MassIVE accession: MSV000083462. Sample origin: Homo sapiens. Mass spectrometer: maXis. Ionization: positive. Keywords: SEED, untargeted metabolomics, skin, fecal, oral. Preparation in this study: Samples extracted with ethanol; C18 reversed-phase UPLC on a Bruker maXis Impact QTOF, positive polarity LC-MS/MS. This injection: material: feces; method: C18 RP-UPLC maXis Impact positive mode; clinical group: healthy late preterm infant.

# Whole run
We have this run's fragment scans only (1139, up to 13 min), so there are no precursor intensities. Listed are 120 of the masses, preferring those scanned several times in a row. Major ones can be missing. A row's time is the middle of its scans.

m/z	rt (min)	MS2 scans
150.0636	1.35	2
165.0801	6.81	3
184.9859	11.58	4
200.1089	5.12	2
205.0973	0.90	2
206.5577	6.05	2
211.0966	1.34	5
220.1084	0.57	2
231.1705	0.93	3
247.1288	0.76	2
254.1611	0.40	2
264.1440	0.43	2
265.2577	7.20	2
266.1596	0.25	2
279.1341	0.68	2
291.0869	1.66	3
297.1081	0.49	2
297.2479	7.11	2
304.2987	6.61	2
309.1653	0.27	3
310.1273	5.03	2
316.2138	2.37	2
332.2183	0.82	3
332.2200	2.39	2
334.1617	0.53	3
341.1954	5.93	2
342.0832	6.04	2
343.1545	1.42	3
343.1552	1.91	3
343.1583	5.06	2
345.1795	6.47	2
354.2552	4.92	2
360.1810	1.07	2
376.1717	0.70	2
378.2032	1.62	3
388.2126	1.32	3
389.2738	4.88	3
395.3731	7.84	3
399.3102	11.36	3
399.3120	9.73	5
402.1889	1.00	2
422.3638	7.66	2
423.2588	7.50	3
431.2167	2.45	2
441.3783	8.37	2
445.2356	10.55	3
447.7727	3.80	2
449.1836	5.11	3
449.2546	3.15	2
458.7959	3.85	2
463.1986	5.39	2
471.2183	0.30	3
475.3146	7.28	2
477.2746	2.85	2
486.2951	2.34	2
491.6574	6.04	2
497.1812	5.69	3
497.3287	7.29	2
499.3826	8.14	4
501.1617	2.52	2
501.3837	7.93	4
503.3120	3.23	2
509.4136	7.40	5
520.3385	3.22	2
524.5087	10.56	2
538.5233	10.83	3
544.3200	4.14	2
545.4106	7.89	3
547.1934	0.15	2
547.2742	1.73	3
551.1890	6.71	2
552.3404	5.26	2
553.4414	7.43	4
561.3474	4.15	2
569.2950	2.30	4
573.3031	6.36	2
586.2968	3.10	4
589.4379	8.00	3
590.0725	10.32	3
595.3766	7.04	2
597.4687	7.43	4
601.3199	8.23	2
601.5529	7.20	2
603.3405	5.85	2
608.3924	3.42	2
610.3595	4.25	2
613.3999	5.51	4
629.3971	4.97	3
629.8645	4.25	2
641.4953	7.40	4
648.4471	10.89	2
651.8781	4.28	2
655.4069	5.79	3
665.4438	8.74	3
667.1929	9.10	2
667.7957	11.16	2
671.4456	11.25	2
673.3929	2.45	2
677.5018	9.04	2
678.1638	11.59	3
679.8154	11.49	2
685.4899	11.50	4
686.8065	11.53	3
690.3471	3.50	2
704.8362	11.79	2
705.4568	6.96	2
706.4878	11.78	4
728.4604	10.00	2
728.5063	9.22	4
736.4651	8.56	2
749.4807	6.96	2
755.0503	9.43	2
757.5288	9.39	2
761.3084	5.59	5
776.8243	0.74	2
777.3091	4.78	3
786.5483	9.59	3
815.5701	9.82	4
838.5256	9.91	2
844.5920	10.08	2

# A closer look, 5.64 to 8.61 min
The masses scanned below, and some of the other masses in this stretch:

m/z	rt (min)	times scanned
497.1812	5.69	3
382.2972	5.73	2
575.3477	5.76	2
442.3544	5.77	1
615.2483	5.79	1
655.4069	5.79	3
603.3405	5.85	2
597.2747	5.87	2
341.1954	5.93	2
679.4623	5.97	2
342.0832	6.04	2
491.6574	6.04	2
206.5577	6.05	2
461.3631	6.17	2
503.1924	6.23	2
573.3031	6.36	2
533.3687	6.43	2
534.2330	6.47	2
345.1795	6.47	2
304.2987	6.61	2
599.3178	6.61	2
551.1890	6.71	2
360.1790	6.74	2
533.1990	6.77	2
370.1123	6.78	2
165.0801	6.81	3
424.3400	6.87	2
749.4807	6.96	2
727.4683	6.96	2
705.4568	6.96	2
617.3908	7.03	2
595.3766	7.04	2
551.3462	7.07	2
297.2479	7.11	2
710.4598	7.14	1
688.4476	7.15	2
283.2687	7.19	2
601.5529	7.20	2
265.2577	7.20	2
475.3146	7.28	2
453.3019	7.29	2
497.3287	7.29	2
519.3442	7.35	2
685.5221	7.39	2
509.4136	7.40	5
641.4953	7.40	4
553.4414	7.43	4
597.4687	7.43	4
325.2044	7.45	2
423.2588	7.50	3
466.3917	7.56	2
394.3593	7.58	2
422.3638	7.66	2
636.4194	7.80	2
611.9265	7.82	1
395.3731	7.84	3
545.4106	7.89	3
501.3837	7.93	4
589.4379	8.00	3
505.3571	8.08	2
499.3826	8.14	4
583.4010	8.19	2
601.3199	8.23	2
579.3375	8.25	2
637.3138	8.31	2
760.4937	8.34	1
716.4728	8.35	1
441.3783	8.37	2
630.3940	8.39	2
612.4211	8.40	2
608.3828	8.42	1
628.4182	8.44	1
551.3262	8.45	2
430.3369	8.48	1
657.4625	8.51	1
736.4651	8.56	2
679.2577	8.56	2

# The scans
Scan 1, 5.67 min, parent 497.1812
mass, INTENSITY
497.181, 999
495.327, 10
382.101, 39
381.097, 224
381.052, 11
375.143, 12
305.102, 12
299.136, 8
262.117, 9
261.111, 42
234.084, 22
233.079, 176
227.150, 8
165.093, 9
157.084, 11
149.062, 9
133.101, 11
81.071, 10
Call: Ion C25H30NaO9+, likely [M+Na]+ of C25H30O9; structure open. (p = 0.89). Likely class: Benzene and substituted derivatives.
Peak formulas, by exact mass: m/z 81.071 C6H9+; m/z 133.101 C10H13+; m/z 149.062 C9H9O2+; m/z 157.084 C6H14NaO3+; m/z 165.093 C10H13O2+; m/z 233.079 C11H14NaO4+; m/z 381.097 C19H18NaO7+ (loss of C6H12O2); m/z 497.181 C25H30NaO9+ (precursor)

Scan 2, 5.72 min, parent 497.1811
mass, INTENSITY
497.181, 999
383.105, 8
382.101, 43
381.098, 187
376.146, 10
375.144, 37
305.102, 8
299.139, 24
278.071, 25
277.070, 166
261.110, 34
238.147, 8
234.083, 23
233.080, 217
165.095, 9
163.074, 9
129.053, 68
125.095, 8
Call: Ion C25H30NaO9+, likely [M+Na]+ of C25H30O9; structure open. (p = 0.88). Likely class: Benzene and substituted derivatives.
Peak formulas, by exact mass: m/z 129.053 C4H10NaO3+; m/z 261.110 C13H18NaO4+; m/z 299.139 C20H20NaO+ (loss of C5H10O8); m/z 381.098 C19H18NaO7+ (loss of C6H12O2); m/z 497.181 C25H30NaO9+ (precursor)

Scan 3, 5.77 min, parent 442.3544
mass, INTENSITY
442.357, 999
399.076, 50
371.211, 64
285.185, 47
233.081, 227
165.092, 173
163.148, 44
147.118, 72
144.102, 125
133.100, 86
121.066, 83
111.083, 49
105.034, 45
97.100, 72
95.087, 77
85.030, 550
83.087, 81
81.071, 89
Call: Lipid: CAR 18:1;O (C25H47NO5, [M+H]+).
Peak formulas, by exact mass: m/z 81.071 C6H9+; m/z 83.087 C6H11+; m/z 85.030 C4H5O2+; m/z 95.087 C7H11+; m/z 97.100 C7H13+; m/z 105.034 C7H5O+; m/z 111.083 C7H11O+; m/z 121.066 C8H9O+; m/z 133.100 C10H13+; m/z 144.102 C7H14NO2+; m/z 147.118 C11H15+; m/z 163.148 C12H19+; m/z 165.092 C10H13O2+; m/z 442.357 C25H48NO5+ (precursor)

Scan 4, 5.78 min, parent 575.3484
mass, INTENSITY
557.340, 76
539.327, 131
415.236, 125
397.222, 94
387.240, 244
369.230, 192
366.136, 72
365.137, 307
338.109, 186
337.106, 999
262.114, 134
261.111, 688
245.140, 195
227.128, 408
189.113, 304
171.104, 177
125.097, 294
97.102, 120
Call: Ion formula probably C29H51O11+. A better scan would help confirm this. (p = 0.69).
Peak formulas, by exact mass: m/z 97.102 C7H13+; m/z 125.097 C8H13O+; m/z 171.104 C9H15O3+; m/z 189.113 C9H17O4+; m/z 227.128 C12H19O4+; m/z 245.140 C12H21O5+; m/z 261.111 C15H17O4+; m/z 369.230 C20H33O6+; m/z 387.240 C20H35O7+ (loss of C9H16O4); m/z 397.222 C21H33O7+ (loss of C8H18O4); m/z 415.236 C21H35O8+ (loss of C8H16O3); m/z 539.327 C29H47O9+ (loss of 2 H2O); m/z 557.340 C29H49O10+ (loss of H2O)

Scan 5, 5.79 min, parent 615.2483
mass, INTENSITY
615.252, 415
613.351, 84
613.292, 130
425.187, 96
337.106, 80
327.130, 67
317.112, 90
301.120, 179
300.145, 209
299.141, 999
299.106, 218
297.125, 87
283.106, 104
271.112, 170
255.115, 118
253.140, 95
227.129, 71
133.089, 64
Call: Ion formula probably C33H35N4O8+. (p = 0.52).
Peak formulas, by exact mass: m/z 253.140 C9H21N2O6+; m/z 327.130 C13H19N4O6+; m/z 615.252 C33H35N4O8+ (precursor)

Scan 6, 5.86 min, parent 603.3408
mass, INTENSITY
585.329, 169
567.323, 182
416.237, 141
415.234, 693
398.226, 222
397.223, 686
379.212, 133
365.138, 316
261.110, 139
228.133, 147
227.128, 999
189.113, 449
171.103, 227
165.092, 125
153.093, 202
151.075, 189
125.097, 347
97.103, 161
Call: Ion formula probably C30H51O12+.
Peak formulas, by exact mass: m/z 97.103 C7H13+; m/z 125.097 C8H13O+; m/z 151.075 C9H11O2+; m/z 153.093 C9H13O2+; m/z 165.092 C10H13O2+; m/z 171.103 C9H15O3+; m/z 189.113 C9H17O4+; m/z 227.128 C12H19O4+; m/z 261.110 C15H17O4+; m/z 379.212 C21H31O6+; m/z 397.223 C21H33O7+; m/z 415.234 C21H35O8+ (loss of C9H16O4); m/z 567.323 C30H47O10+ (loss of 2 H2O); m/z 585.329 C30H49O11+ (loss of H2O)

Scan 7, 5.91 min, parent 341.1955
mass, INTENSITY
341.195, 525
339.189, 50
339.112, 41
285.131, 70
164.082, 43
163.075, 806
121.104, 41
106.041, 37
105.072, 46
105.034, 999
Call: Candidate ion formulas, none certain: C18H29O6+ 0.60. The first would be C18H28O6 as [M+H]+. If C18H29O6+: fragments: 285.131 C14H21O6+, 163.075 C10H11O2+, 105.072 C8H9+, 105.034 C7H5O+. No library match.

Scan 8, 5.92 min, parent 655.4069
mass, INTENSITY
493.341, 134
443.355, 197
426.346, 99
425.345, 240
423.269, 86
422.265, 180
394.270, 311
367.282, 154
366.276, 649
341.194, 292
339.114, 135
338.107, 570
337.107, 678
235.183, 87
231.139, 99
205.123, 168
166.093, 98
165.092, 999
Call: Ion formula probably C35H59O11+. (p = 0.54).
Peak formulas, by exact mass: m/z 165.092 C10H13O2+; m/z 205.123 C13H17O2+; m/z 231.139 C15H19O2+; m/z 425.345 C29H45O2+; m/z 443.355 C29H47O3+; m/z 493.341 C25H49O9+ (loss of C10H10O2)

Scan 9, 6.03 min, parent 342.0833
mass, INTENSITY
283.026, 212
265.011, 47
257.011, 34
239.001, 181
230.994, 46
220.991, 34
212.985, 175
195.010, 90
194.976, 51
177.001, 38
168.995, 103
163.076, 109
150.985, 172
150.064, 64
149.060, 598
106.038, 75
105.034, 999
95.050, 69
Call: Reads as calcium adduct ion (CaC17H19N2OCl+). (p = 0.55)

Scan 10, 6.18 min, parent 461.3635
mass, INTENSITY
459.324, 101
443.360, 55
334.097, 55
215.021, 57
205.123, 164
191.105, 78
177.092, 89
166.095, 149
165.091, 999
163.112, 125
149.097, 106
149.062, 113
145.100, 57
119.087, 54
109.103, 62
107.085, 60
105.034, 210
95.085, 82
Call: Ion C29H49O4+, likely [M+H]+ of C29H48O4; structure open. (p = 0.78). Likely class: Prenol lipids.
Peak formulas, by exact mass: m/z 95.085 C7H11+; m/z 105.034 C7H5O+; m/z 107.085 C8H11+; m/z 109.103 C8H13+; m/z 119.087 C9H11+; m/z 149.062 C9H9O2+; m/z 149.097 C10H13O+; m/z 163.112 C11H15O+; m/z 165.091 C10H13O2+; m/z 177.092 C11H13O2+; m/z 205.123 C13H17O2+
Ranked candidates for C29H48O4 [M+H]+: 13'-carboxy-alpha-tocopherol, Cc1c(C)c2c(c(C)c1O)CCC(C)(CCCC(C)CCCC(C)CCCC(C)C(=O)O)O2 0.47; Cc1c(O)cc2c(c1C)OC(C)(CCCC(C)C(CCC(C)CCCC(C)C)C(=O)O)CC2 0.05; something else 0.48

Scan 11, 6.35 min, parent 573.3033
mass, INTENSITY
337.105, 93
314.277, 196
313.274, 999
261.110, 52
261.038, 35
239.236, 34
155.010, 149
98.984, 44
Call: Probably LPI 16:0, C25H49O12P, as [M+H]+. (p = 0.89).
Peak formulas, by exact mass: m/z 98.984 H4O4P+; m/z 155.010 C3H8O5P+; m/z 261.110 C8H22O7P+; m/z 313.274 C19H37O3+

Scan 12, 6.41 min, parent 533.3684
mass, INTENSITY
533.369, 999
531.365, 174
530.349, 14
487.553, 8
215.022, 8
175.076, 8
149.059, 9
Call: Ion formula probably C26H54NaO9+. This ion alone may not settle the call.

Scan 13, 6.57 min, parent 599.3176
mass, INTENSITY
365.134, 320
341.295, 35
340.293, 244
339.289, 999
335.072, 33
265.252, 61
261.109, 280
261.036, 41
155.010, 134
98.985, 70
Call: Ion C27H52O12P+, likely [M+H]+ of C27H51O12P; structure open. (p = 0.95).
Peak formulas, by exact mass: m/z 98.985 H4O4P+; m/z 155.010 C3H8O5P+; m/z 261.109 C8H22O7P+; m/z 265.252 C18H33O+; m/z 339.289 C21H39O3+; m/z 365.134 C15H26O8P+

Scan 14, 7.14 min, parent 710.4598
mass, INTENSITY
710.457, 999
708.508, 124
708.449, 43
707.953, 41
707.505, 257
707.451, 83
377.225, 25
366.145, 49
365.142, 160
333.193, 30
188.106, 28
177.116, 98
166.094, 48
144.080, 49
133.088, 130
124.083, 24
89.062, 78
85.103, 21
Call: Small ions: 85.103 C6H13+. Formula: undetermined. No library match.

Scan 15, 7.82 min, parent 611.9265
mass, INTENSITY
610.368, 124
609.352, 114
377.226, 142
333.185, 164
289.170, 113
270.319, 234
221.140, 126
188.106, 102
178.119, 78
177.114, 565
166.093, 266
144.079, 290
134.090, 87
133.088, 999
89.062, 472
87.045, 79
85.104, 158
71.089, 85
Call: Small ions: 89.062 C4H9O2+, 87.045 C4H7O2+. Possible markers: 89.062 (polyethylene glycol unit). Formula: undetermined. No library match.

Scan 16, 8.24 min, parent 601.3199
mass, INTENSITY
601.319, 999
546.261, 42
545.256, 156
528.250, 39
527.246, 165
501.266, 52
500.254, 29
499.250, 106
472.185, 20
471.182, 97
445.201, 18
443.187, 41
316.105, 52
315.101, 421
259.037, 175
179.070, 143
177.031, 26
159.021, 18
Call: Ion C28H51NaO10P+, likely [M+Na]+ of C28H51O10P; structure open. A better scan would help confirm this. (p = 0.75).
Peak formulas, by exact mass: m/z 471.182 C20H33NaO9P+ (loss of C8H18O); m/z 527.246 C24H41NaO9P+ (loss of C4H10O); m/z 545.256 C24H43NaO10P+ (loss of C4H8); m/z 601.319 C28H51NaO10P+ (precursor)

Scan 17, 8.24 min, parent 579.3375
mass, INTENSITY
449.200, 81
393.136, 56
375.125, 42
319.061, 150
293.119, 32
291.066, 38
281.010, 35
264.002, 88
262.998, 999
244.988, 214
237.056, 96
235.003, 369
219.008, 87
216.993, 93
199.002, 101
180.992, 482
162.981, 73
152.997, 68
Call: Appears at about the same time as scan 16, and the two masses fit one molecule, C28H51O10P, as [M+Na]+ there and [M+H]+ here. So this ion is probably C28H52O10P+.

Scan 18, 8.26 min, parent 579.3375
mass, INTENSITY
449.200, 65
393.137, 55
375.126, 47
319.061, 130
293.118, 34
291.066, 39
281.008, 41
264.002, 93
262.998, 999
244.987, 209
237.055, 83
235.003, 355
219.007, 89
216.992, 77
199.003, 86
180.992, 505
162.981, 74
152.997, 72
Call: Elutes with scan 16, and together they fit one molecule, C28H51O10P, as [M+Na]+ there and [M+H]+ here. So this ion is probably C28H52O10P+.

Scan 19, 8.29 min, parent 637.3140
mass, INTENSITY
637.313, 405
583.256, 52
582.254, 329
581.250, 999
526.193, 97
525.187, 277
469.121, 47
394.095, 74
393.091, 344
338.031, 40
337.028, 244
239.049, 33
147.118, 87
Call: Neutral losses: C4H8 to 581.250. Candidate ion formulas, none certain: C29H49O15+ 0.09. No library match.

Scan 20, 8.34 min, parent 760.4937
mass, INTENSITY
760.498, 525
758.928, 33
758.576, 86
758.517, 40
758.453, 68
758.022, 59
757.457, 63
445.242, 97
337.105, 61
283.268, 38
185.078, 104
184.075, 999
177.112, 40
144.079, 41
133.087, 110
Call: Formula only (level 4): ion C43H71NO8P+; adduct uncertain.

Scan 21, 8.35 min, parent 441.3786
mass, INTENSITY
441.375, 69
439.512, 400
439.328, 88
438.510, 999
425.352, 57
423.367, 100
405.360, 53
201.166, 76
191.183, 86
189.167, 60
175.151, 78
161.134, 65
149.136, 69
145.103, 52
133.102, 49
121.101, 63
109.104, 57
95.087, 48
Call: The ion is C30H49O2+. A better scan would help confirm this. Much of the strong signal is not assigned to this ion.

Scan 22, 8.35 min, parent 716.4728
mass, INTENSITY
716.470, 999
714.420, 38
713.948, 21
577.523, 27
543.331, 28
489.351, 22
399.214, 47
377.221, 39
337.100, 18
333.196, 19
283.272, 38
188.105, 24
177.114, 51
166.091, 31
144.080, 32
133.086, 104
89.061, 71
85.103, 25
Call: Small ions: 89.061 C4H9O2+, 85.103 C6H13+. Possible markers: 89.061 (polyethylene glycol unit). Formula: undetermined. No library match.

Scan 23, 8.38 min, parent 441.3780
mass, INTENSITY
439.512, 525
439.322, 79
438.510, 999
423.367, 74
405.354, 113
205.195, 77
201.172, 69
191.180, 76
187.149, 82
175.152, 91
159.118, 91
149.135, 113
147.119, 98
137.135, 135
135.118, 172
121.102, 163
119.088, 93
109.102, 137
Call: The ion is C30H49O2+. A better scan would help confirm this. Much of the strong signal is not assigned to this ion.

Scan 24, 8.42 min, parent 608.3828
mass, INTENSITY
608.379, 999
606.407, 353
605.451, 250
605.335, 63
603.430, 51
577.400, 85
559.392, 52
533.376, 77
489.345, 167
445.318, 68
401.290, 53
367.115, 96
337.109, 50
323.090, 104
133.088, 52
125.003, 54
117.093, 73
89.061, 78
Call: Small ions: 117.093 C6H13O2+, 89.061 C4H9O2+. Possible markers: 89.061 (polyethylene glycol unit). Formula: undetermined. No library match.

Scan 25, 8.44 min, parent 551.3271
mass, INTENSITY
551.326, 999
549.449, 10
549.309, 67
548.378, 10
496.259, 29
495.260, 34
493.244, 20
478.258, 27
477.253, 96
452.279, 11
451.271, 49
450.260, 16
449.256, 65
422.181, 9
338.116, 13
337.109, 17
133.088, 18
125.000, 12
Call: Ion C33H44FN2O4+, likely [M+H]+ of C33H43FN2O4; structure open. A better scan would help confirm this. (p = 0.71).
Peak formulas, by exact mass: m/z 422.181 C25H25FNO4+ (loss of C8H19N); m/z 449.256 C31H33N2O+; m/z 477.253 C29H34FN2O3+ (loss of C4H10O); m/z 551.326 C33H44FN2O4+ (precursor)
Ranked candidates for C33H43FN2O4 [M+H]+: Cc1nc2c(cc(C3CCC(C)(C)CC3)n2C)c(-c2cc(F)c3c(c2C)CCCO3)c1C(OC(C)(C)C)C(=O)O 0.27; something else 0.73

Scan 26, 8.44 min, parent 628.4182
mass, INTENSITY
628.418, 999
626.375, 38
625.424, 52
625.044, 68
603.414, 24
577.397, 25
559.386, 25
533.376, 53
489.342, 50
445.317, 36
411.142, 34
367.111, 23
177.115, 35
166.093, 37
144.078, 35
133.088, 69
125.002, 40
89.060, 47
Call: Small ions: 89.060 C4H9O2+. Possible markers: 89.060 (polyethylene glycol unit). Formula: undetermined. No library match.

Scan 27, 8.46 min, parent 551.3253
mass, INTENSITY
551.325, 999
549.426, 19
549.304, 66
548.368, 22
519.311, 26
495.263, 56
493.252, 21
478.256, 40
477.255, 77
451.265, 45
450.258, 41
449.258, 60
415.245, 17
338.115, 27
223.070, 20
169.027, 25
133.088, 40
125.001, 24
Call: Ion C33H44FN2O4+, likely [M+H]+ of C33H43FN2O4; structure open. A better scan would help confirm this. (p = 0.71).
Peak formulas, by exact mass: m/z 169.027 C6H5N2O4+; m/z 450.258 C32H33FN+; m/z 477.255 C29H34FN2O3+ (loss of C4H10O); m/z 493.252 C29H34FN2O4+ (loss of C4H10); m/z 495.263 C29H36FN2O4+ (loss of C4H8); m/z 551.325 C33H44FN2O4+ (precursor)
Ranked candidates for C33H43FN2O4 [M+H]+: Cc1nc2c(cc(C3CCC(C)(C)CC3)n2C)c(-c2cc(F)c3c(c2C)CCCO3)c1C(OC(C)(C)C)C(=O)O 0.27; something else 0.73

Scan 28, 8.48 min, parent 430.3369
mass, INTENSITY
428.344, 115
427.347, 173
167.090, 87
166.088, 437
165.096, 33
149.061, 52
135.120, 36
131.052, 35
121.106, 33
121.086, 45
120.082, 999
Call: Ion formula probably C27H44NO3+. A better scan would help confirm this. (p = 0.69).
Peak formulas, by exact mass: m/z 120.082 C8H10N+; m/z 149.061 C9H9O2+; m/z 166.088 C9H12NO2+

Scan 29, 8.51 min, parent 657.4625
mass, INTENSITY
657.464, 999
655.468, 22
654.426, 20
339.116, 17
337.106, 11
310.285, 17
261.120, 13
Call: Ion formula probably C34H66NaO10+. A better scan would help confirm this.

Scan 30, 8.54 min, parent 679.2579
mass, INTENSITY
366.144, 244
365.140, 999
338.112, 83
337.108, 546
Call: Candidate ion formulas, none certain: C31H44NaO15+ 0.10; C26H48O18P+ 0.09. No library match.

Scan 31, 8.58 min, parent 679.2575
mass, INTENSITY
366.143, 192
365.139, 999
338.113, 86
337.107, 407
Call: Candidate ion formulas, none certain: C33H43O15+ 0.31; C28H43N2O17+ 0.08. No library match.

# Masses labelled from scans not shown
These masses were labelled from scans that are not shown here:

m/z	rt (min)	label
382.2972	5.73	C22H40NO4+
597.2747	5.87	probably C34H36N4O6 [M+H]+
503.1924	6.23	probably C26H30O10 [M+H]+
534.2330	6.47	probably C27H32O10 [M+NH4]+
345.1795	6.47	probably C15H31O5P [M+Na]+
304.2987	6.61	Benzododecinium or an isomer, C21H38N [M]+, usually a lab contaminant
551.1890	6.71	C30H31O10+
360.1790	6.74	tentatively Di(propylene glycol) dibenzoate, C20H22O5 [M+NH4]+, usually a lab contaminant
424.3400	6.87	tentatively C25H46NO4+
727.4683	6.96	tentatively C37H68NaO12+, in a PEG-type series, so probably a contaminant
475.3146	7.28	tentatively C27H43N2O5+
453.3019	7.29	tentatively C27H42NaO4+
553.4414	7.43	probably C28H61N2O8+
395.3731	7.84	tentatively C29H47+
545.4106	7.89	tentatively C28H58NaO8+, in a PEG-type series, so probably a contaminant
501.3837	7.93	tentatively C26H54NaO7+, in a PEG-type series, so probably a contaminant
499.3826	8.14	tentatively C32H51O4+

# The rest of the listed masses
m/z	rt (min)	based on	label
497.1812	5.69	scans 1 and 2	probably C25H30O9 [M+Na]+
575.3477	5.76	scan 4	tentatively C29H51O11+
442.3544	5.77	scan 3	CAR 18:1;O, C25H47NO5 [M+H]+
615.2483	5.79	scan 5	tentatively C33H35N4O8+
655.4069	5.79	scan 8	tentatively C35H59O11+
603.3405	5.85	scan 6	tentatively C30H51O12+
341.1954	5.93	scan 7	unassigned
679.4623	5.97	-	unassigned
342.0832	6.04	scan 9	probably a calcium adduct ion
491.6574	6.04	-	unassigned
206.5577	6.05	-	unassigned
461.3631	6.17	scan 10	probably C29H48O4 [M+H]+
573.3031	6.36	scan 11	likely LPI 16:0, C25H49O12P [M+H]+
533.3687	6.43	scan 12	tentatively C26H54NaO9+
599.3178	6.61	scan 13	probably C27H51O12P [M+H]+
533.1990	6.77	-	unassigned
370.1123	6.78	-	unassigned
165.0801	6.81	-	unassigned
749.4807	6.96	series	probably a PEG-type polymer or detergent, in a series 44.026 Da apart in neutral mass
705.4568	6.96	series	probably a PEG-type polymer or detergent, in a series 44.026 Da apart in neutral mass
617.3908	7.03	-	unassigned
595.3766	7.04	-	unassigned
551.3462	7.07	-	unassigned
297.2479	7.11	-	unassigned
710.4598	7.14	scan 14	unassigned
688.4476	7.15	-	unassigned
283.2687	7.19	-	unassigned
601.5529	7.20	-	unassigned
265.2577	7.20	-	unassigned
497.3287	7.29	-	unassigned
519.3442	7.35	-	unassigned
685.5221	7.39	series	probably a PEG-type polymer or detergent, in a series 44.026 Da apart in neutral mass
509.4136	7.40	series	probably a PEG-type polymer or detergent, in a series 44.026 Da apart in neutral mass
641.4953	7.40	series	probably a PEG-type polymer or detergent, in a series 44.026 Da apart in neutral mass
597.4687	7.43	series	probably a PEG-type polymer or detergent, in a series 44.026 Da apart in neutral mass
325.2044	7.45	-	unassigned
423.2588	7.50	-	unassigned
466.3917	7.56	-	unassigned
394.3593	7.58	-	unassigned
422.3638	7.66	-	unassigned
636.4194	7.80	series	probably a PEG-type polymer or detergent, in a series 44.026 Da apart in neutral mass
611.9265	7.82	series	probably a PEG-type polymer or detergent, in a series 44.026 Da apart in neutral mass
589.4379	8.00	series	probably a PEG-type polymer or detergent, in a series 44.026 Da apart in neutral mass
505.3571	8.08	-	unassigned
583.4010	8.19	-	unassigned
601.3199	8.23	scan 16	probably C28H51O10P [M+Na]+
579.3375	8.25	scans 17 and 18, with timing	probably [M+H]+ of the molecule that gives 601.3199 (C28H51O10P)
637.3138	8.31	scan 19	unassigned
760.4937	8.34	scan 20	C43H71NO8P+
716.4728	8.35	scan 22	unassigned
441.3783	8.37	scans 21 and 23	probably C30H49O2+ (the spectrum may be mixed)
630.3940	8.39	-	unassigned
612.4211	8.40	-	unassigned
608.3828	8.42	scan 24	unassigned
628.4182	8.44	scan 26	unassigned
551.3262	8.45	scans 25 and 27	probably C33H43FN2O4 [M+H]+
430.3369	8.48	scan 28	tentatively C27H44NO3+
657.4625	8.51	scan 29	tentatively C34H66NaO10+
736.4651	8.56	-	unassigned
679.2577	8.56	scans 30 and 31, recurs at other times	unassigned (perhaps background, or a peak's tail)

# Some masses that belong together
- At 8.23 min, 2 masses probably come from one molecule, C28H51O10P: 601.3199 [M+Na]+ and 579.3375 [M+H]+.